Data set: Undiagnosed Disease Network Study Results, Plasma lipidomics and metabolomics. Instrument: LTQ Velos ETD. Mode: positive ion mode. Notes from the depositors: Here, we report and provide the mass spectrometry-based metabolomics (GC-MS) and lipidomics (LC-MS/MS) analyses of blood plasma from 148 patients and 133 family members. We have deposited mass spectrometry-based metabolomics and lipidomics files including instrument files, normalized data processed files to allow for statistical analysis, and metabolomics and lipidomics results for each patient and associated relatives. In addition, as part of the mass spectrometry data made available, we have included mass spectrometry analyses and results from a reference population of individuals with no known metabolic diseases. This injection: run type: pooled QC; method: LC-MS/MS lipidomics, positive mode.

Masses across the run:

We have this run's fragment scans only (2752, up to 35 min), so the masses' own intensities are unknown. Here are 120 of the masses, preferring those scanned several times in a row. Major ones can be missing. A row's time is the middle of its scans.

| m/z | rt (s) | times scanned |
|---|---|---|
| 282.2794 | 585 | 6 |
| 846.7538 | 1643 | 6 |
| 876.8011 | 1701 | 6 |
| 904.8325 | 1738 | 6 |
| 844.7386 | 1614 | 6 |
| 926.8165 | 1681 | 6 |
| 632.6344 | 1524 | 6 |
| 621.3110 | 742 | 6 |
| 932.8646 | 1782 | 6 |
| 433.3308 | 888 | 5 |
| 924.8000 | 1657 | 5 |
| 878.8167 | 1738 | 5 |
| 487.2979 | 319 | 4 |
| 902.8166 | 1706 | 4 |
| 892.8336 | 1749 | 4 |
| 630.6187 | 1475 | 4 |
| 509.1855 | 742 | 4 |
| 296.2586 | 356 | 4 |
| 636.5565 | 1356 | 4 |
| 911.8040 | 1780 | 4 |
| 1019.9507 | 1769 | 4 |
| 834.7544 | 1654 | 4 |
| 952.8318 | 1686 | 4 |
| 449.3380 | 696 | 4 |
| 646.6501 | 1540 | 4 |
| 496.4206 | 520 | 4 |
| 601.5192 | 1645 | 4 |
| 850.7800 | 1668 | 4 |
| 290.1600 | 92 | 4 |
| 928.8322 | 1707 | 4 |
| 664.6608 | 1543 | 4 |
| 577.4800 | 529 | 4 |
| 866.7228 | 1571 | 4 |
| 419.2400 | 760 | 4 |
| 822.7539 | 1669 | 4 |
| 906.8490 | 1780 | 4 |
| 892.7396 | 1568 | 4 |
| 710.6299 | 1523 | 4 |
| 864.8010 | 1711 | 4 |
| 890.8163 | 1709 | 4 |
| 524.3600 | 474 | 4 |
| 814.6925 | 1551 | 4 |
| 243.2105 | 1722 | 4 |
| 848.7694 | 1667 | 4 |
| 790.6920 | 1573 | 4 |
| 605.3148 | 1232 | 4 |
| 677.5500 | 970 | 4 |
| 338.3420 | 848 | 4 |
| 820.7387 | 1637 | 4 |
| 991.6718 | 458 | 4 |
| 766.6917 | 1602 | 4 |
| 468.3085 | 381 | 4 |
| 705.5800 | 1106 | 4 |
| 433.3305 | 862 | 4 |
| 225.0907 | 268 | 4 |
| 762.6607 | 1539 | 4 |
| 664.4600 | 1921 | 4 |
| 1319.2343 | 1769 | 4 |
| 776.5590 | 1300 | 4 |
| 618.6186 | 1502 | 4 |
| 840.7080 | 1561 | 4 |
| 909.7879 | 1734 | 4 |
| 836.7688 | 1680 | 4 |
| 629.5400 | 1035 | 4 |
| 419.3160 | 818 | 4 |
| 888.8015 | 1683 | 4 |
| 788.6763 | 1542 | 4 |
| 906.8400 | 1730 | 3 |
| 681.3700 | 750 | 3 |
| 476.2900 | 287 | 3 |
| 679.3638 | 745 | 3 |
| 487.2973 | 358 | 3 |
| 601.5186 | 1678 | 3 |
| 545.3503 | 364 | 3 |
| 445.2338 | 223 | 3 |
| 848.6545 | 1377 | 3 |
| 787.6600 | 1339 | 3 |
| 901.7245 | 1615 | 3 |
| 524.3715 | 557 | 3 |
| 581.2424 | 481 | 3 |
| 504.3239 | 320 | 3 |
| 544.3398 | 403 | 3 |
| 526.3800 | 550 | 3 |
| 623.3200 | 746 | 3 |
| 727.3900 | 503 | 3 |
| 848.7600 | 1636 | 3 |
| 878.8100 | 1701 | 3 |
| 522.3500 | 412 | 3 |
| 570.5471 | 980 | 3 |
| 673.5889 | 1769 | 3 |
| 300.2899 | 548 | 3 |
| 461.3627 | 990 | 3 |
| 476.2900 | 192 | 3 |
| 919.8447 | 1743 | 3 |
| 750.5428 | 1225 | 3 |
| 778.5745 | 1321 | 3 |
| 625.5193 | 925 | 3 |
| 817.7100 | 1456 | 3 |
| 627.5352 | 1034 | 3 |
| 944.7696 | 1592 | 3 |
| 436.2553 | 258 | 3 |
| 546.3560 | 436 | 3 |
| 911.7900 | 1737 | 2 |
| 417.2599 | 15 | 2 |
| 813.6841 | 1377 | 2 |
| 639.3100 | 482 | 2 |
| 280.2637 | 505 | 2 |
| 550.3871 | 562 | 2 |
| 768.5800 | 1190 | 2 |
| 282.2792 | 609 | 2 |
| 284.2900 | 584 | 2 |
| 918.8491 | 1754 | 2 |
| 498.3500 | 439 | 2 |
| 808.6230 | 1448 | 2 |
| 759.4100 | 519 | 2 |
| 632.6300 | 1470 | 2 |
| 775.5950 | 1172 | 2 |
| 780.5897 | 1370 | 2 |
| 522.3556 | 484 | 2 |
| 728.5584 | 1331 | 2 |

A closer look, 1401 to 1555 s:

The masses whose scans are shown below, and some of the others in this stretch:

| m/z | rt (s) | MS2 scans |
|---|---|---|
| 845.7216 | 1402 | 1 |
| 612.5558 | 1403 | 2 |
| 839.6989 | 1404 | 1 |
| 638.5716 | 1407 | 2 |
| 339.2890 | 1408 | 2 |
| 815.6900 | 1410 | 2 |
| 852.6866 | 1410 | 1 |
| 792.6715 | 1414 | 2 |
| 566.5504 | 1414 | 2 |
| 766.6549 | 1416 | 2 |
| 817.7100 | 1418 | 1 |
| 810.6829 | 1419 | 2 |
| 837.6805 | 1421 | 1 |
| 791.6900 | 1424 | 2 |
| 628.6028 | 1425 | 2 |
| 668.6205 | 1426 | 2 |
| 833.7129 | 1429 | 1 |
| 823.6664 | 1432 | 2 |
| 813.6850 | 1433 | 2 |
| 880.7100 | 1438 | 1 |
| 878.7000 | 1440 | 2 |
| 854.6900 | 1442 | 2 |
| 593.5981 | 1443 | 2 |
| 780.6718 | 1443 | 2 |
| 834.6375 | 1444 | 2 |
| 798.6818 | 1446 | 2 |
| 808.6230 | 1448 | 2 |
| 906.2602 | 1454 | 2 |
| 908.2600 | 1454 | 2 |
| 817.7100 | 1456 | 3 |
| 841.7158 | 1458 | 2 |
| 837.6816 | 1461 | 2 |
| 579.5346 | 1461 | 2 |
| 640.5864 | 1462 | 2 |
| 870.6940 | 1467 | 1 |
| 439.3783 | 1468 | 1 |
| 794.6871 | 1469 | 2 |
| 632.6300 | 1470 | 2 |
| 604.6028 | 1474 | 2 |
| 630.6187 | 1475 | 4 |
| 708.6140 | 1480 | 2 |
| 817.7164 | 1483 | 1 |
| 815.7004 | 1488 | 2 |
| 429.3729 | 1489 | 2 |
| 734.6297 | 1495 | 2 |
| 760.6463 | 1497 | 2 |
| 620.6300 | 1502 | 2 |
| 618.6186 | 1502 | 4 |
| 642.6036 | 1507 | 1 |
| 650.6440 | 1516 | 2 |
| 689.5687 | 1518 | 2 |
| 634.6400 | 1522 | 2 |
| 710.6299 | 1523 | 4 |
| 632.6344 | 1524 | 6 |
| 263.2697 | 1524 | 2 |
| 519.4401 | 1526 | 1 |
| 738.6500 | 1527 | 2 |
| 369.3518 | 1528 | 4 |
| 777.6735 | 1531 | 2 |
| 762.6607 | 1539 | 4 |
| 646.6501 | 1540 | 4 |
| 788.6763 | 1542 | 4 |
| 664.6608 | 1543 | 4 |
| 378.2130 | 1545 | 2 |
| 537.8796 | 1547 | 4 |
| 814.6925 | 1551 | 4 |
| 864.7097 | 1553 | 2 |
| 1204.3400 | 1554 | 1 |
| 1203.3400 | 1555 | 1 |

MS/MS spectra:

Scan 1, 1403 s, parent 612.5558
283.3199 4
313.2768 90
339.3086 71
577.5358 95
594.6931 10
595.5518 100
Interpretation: The ion is C37H74NO5+. Confidence 0.92. Class: Glycerolipids. A better scan would help confirm this.
Peaks: 313.2768: C22H35N+•

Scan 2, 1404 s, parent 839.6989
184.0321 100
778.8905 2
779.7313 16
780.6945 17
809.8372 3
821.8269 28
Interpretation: Tentatively the lipid SM 44:3;O2 (C49H95N2O6P, [M+H]+). A better scan would help confirm this. Confidence 0.69.

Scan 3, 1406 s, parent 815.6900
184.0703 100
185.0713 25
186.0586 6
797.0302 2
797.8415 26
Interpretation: Tentative composition C47H94N2O6P+. The selected precursor is its M+2 isotope peak.

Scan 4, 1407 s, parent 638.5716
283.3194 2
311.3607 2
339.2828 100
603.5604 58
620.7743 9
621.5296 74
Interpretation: Tentative composition C39H76NO5+.

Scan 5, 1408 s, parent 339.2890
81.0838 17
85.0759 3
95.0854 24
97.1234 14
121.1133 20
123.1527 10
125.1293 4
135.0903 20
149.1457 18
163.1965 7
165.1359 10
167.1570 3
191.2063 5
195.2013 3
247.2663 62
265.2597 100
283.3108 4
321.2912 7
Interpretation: The ion is C21H39O3+. A better scan would help confirm this.

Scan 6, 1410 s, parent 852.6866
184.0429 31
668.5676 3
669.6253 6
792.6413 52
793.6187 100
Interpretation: Tentative composition C50H95NO7P+. A better scan would help confirm this. Some main peaks are unassigned, so the spectrum may be mixed.

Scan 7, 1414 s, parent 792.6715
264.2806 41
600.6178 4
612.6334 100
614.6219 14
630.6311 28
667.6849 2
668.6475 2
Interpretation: The ion is C48H90NO7+. A better scan would help confirm this.

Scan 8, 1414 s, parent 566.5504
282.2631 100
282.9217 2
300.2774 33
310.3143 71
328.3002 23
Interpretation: Tentative composition C36H72NO3+. A better scan would help confirm this. Some main peaks are unassigned, so the spectrum may be mixed.

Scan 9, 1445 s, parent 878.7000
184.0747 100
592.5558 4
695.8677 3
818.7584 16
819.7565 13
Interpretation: Level 3: PC O-44:5 | C52H96NO7P | [M+H]+. Sum composition; the individual chains are not resolved.

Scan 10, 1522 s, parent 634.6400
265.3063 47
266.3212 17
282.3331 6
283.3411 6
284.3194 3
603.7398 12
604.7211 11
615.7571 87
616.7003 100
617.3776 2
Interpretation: Tentative composition C42H82NO2+. The selected precursor is its M+2 isotope peak.

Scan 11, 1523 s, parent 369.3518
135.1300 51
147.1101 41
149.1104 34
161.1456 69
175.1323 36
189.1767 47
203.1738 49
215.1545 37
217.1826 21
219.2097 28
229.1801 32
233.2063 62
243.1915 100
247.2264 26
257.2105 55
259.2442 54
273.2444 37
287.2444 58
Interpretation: The ion is C27H45+. A better scan would help confirm this.

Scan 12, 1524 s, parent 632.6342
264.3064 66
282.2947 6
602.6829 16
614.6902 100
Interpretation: Reads as inorganic or metal-containing ion. Confidence 0.80.

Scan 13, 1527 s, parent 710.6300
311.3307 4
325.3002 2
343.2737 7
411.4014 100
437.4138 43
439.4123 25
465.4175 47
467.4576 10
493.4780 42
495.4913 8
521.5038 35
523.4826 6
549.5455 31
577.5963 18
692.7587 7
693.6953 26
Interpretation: The ion is C43H84NO6+. A better scan would help confirm this.

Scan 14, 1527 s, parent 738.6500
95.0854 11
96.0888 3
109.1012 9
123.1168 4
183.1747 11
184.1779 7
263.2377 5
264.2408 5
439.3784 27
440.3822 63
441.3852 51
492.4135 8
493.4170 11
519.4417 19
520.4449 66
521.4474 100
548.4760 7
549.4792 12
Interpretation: Fragments with one fitting formula: 109.1012 C8H13+, 95.0854 C7H11+. No confident formula. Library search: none.

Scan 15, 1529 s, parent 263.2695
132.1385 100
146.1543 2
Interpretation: Tentative composition C14H35N2O2+. Confidence 0.74.
Peaks: 132.1385: C7H18NO+ (loss of C7H17NO)

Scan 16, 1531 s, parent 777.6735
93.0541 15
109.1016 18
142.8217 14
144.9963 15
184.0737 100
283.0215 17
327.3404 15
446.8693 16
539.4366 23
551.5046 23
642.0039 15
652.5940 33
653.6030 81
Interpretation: Fragments with one fitting formula: 109.1016 C8H13+, 93.0541 C3H9O3+. No confident formula. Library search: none.

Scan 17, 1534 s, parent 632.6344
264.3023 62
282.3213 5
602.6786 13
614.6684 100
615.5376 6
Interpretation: Tentative composition C42H82NO2+. A better scan would help confirm this. Some main peaks are unassigned, so the spectrum may be mixed.

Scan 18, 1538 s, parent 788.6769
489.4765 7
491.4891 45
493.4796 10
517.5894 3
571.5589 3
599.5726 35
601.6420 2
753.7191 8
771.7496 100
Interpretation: Tentative composition C49H90NO6+. A better scan would help confirm this. Some main peaks are unassigned, so the spectrum may be mixed.

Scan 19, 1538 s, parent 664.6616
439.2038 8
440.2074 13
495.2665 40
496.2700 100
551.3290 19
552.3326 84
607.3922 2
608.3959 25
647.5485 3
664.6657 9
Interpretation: Tentative composition C43H86NO3+. Some main peaks are unassigned, so the spectrum may be mixed.

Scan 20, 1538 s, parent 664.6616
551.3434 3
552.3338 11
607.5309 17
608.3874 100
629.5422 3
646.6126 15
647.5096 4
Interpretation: Tentative composition C43H86NO3+. A better scan would help confirm this. Some main peaks are unassigned, so the spectrum may be mixed.

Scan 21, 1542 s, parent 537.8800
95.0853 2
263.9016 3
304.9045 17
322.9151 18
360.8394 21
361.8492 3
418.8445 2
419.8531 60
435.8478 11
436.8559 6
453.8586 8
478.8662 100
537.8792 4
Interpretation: Reads as inorganic or metal-containing ion. Confidence 0.80.

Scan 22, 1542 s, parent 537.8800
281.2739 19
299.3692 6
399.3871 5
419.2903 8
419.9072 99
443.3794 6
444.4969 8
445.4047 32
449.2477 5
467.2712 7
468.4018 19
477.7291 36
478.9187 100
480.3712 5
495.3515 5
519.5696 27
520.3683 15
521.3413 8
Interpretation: Reads as inorganic or metal-containing ion. A better scan would help confirm this. Confidence 0.78.

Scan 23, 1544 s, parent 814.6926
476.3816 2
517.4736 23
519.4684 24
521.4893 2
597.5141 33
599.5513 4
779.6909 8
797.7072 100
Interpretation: Tentative composition C51H92NO6+. A better scan would help confirm this. Some main peaks are unassigned, so the spectrum may be mixed.

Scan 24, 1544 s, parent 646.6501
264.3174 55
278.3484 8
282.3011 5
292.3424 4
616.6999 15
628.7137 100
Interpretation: Reads as inorganic or metal-containing ion. Confidence 0.80.

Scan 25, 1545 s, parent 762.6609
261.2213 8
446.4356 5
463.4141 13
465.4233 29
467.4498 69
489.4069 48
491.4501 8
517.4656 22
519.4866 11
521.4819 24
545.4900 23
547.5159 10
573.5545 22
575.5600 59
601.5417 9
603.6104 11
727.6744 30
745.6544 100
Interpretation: Tentative composition C47H88NO6+.

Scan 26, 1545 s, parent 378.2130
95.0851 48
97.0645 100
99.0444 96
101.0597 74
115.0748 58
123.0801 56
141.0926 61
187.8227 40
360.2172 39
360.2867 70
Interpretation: Tentative composition C17H32NO8+. A better scan would help confirm this. Confidence 0.69.
Peaks: 123.0801: C8H11O+ | 115.0748: C6H11O2+ | 101.0597: C5H9O2+ | 99.0444: C5H7O2+ | 97.0645: C6H9O+ | 95.0851: C7H11+

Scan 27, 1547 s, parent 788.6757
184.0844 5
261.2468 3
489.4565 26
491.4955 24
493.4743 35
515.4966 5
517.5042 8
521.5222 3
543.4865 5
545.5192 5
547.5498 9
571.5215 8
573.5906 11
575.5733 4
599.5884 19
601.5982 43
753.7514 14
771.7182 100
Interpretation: Tentative composition C49H90NO6+. A better scan would help confirm this.

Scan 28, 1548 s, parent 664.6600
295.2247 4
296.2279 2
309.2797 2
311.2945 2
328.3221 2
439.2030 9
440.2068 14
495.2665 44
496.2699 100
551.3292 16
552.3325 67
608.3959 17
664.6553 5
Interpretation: Tentative composition C43H86NO3+. Some main peaks are unassigned, so the spectrum may be mixed.

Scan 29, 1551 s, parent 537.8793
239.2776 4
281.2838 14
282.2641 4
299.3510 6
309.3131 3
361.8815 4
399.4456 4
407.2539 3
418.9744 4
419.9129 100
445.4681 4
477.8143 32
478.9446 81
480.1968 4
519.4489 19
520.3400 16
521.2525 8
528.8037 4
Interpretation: Reads as inorganic or metal-containing ion. A better scan would help confirm this. Confidence 0.78.

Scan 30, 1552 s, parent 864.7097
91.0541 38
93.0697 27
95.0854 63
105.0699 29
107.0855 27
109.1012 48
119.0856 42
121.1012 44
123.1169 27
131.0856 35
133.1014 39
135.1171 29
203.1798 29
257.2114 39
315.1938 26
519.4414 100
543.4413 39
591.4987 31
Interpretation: Lipid: TG 52:8 (C55H90O6, [M+NH4]+).
Peaks: 591.4987: C37H67O5+ | 543.4413: C35H59O4+ | 519.4414: C33H59O4+ | 257.2114: C15H29O3+ | 203.1798: C15H23+ | 135.1171: C10H15+ | 133.1014: C10H13+ | 131.0856: C10H11+ | 123.1169: C9H15+ | 121.1012: C9H13+ | 119.0856: C9H11+ | 109.1012: C8H13+ | 107.0855: C8H11+ | 105.0699: C8H9+ | 95.0854: C7H11+ | 93.0697: C7H9+ | 91.0541: C7H7+

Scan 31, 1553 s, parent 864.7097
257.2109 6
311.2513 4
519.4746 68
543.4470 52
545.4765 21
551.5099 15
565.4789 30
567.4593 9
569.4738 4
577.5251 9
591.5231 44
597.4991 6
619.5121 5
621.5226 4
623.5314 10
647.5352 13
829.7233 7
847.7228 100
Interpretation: The ion is C55H94NO6+. A better scan would help confirm this.

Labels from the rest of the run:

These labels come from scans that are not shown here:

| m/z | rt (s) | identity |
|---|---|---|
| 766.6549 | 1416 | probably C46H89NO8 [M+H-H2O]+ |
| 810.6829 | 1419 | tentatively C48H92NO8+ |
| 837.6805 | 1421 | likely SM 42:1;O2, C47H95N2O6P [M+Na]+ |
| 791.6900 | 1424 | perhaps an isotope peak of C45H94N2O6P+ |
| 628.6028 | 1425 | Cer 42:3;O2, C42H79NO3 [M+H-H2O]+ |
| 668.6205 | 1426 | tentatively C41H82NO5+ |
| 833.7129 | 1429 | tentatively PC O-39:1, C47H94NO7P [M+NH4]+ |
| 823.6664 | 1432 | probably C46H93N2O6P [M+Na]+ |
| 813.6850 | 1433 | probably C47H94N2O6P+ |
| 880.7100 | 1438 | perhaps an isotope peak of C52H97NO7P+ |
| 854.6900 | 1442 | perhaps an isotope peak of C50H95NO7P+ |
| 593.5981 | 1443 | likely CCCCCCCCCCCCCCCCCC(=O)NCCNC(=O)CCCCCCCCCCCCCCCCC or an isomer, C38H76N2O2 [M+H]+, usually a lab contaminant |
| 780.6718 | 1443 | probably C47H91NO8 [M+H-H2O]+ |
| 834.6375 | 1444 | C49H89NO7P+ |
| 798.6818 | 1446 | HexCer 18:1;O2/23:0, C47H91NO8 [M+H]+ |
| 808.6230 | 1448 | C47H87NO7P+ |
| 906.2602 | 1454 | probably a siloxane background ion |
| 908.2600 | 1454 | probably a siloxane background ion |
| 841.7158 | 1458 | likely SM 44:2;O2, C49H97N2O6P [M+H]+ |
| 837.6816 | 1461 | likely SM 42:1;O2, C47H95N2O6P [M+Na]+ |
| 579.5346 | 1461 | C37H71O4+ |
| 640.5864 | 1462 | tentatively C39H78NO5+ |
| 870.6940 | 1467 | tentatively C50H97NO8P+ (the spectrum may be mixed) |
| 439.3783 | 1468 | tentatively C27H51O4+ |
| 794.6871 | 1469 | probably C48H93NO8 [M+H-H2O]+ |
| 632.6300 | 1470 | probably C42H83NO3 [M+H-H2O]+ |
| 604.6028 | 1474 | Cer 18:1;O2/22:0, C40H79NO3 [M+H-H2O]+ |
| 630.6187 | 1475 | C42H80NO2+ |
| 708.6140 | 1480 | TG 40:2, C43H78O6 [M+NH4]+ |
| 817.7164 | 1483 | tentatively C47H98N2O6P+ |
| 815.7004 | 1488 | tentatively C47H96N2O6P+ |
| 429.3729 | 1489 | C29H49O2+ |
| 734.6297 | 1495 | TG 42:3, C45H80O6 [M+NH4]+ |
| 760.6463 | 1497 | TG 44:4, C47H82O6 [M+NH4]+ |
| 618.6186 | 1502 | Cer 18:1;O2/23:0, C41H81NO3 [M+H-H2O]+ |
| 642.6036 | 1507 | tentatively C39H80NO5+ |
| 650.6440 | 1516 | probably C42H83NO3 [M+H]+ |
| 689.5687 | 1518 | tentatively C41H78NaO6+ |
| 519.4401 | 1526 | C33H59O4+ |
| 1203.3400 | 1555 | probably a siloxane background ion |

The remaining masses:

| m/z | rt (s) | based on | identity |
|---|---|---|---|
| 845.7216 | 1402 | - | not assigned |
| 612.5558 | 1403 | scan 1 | probably C37H74NO5+ |
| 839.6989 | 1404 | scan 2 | tentatively SM 44:3;O2, C49H95N2O6P [M+H]+ |
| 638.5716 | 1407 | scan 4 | tentatively C39H76NO5+ |
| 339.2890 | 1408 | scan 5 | probably C21H39O3+ |
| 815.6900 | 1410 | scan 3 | perhaps an isotope peak of C47H94N2O6P+ |
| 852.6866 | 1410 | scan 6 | tentatively C50H95NO7P+ (the spectrum may be mixed) |
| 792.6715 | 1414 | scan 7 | probably C48H90NO7+ |
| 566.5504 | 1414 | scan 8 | tentatively C36H72NO3+ (the spectrum may be mixed) |
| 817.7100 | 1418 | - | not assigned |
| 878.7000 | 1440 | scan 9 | PC O-44:5, C52H96NO7P [M+H]+ |
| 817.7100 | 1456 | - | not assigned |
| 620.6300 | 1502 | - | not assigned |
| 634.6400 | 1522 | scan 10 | perhaps an isotope peak of C42H82NO2+ |
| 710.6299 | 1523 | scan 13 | probably C43H84NO6+ |
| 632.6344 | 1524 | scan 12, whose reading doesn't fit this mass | not assigned |
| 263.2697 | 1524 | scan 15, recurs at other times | tentatively C14H35N2O2+ (perhaps background, or a peak's tail) |
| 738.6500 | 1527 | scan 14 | not assigned |
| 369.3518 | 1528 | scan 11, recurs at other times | probably C27H45+ (perhaps background, or a peak's tail) |
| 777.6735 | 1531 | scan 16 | not assigned |
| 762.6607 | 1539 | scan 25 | tentatively C47H88NO6+ |
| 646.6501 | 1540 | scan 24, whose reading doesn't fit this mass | not assigned |
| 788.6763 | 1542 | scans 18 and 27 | tentatively C49H90NO6+ (the spectrum may be mixed) |
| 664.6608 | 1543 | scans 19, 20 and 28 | tentatively C43H86NO3+ (the spectrum may be mixed) |
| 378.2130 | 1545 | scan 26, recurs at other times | tentatively C17H32NO8+ (perhaps background, or a peak's tail) |
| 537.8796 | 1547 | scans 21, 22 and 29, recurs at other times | probably an inorganic or metal-containing ion (perhaps background, or a peak's tail) |
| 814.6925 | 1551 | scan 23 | tentatively C51H92NO6+ (the spectrum may be mixed) |
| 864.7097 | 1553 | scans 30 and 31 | TG 52:8, C55H90O6 [M+NH4]+ |
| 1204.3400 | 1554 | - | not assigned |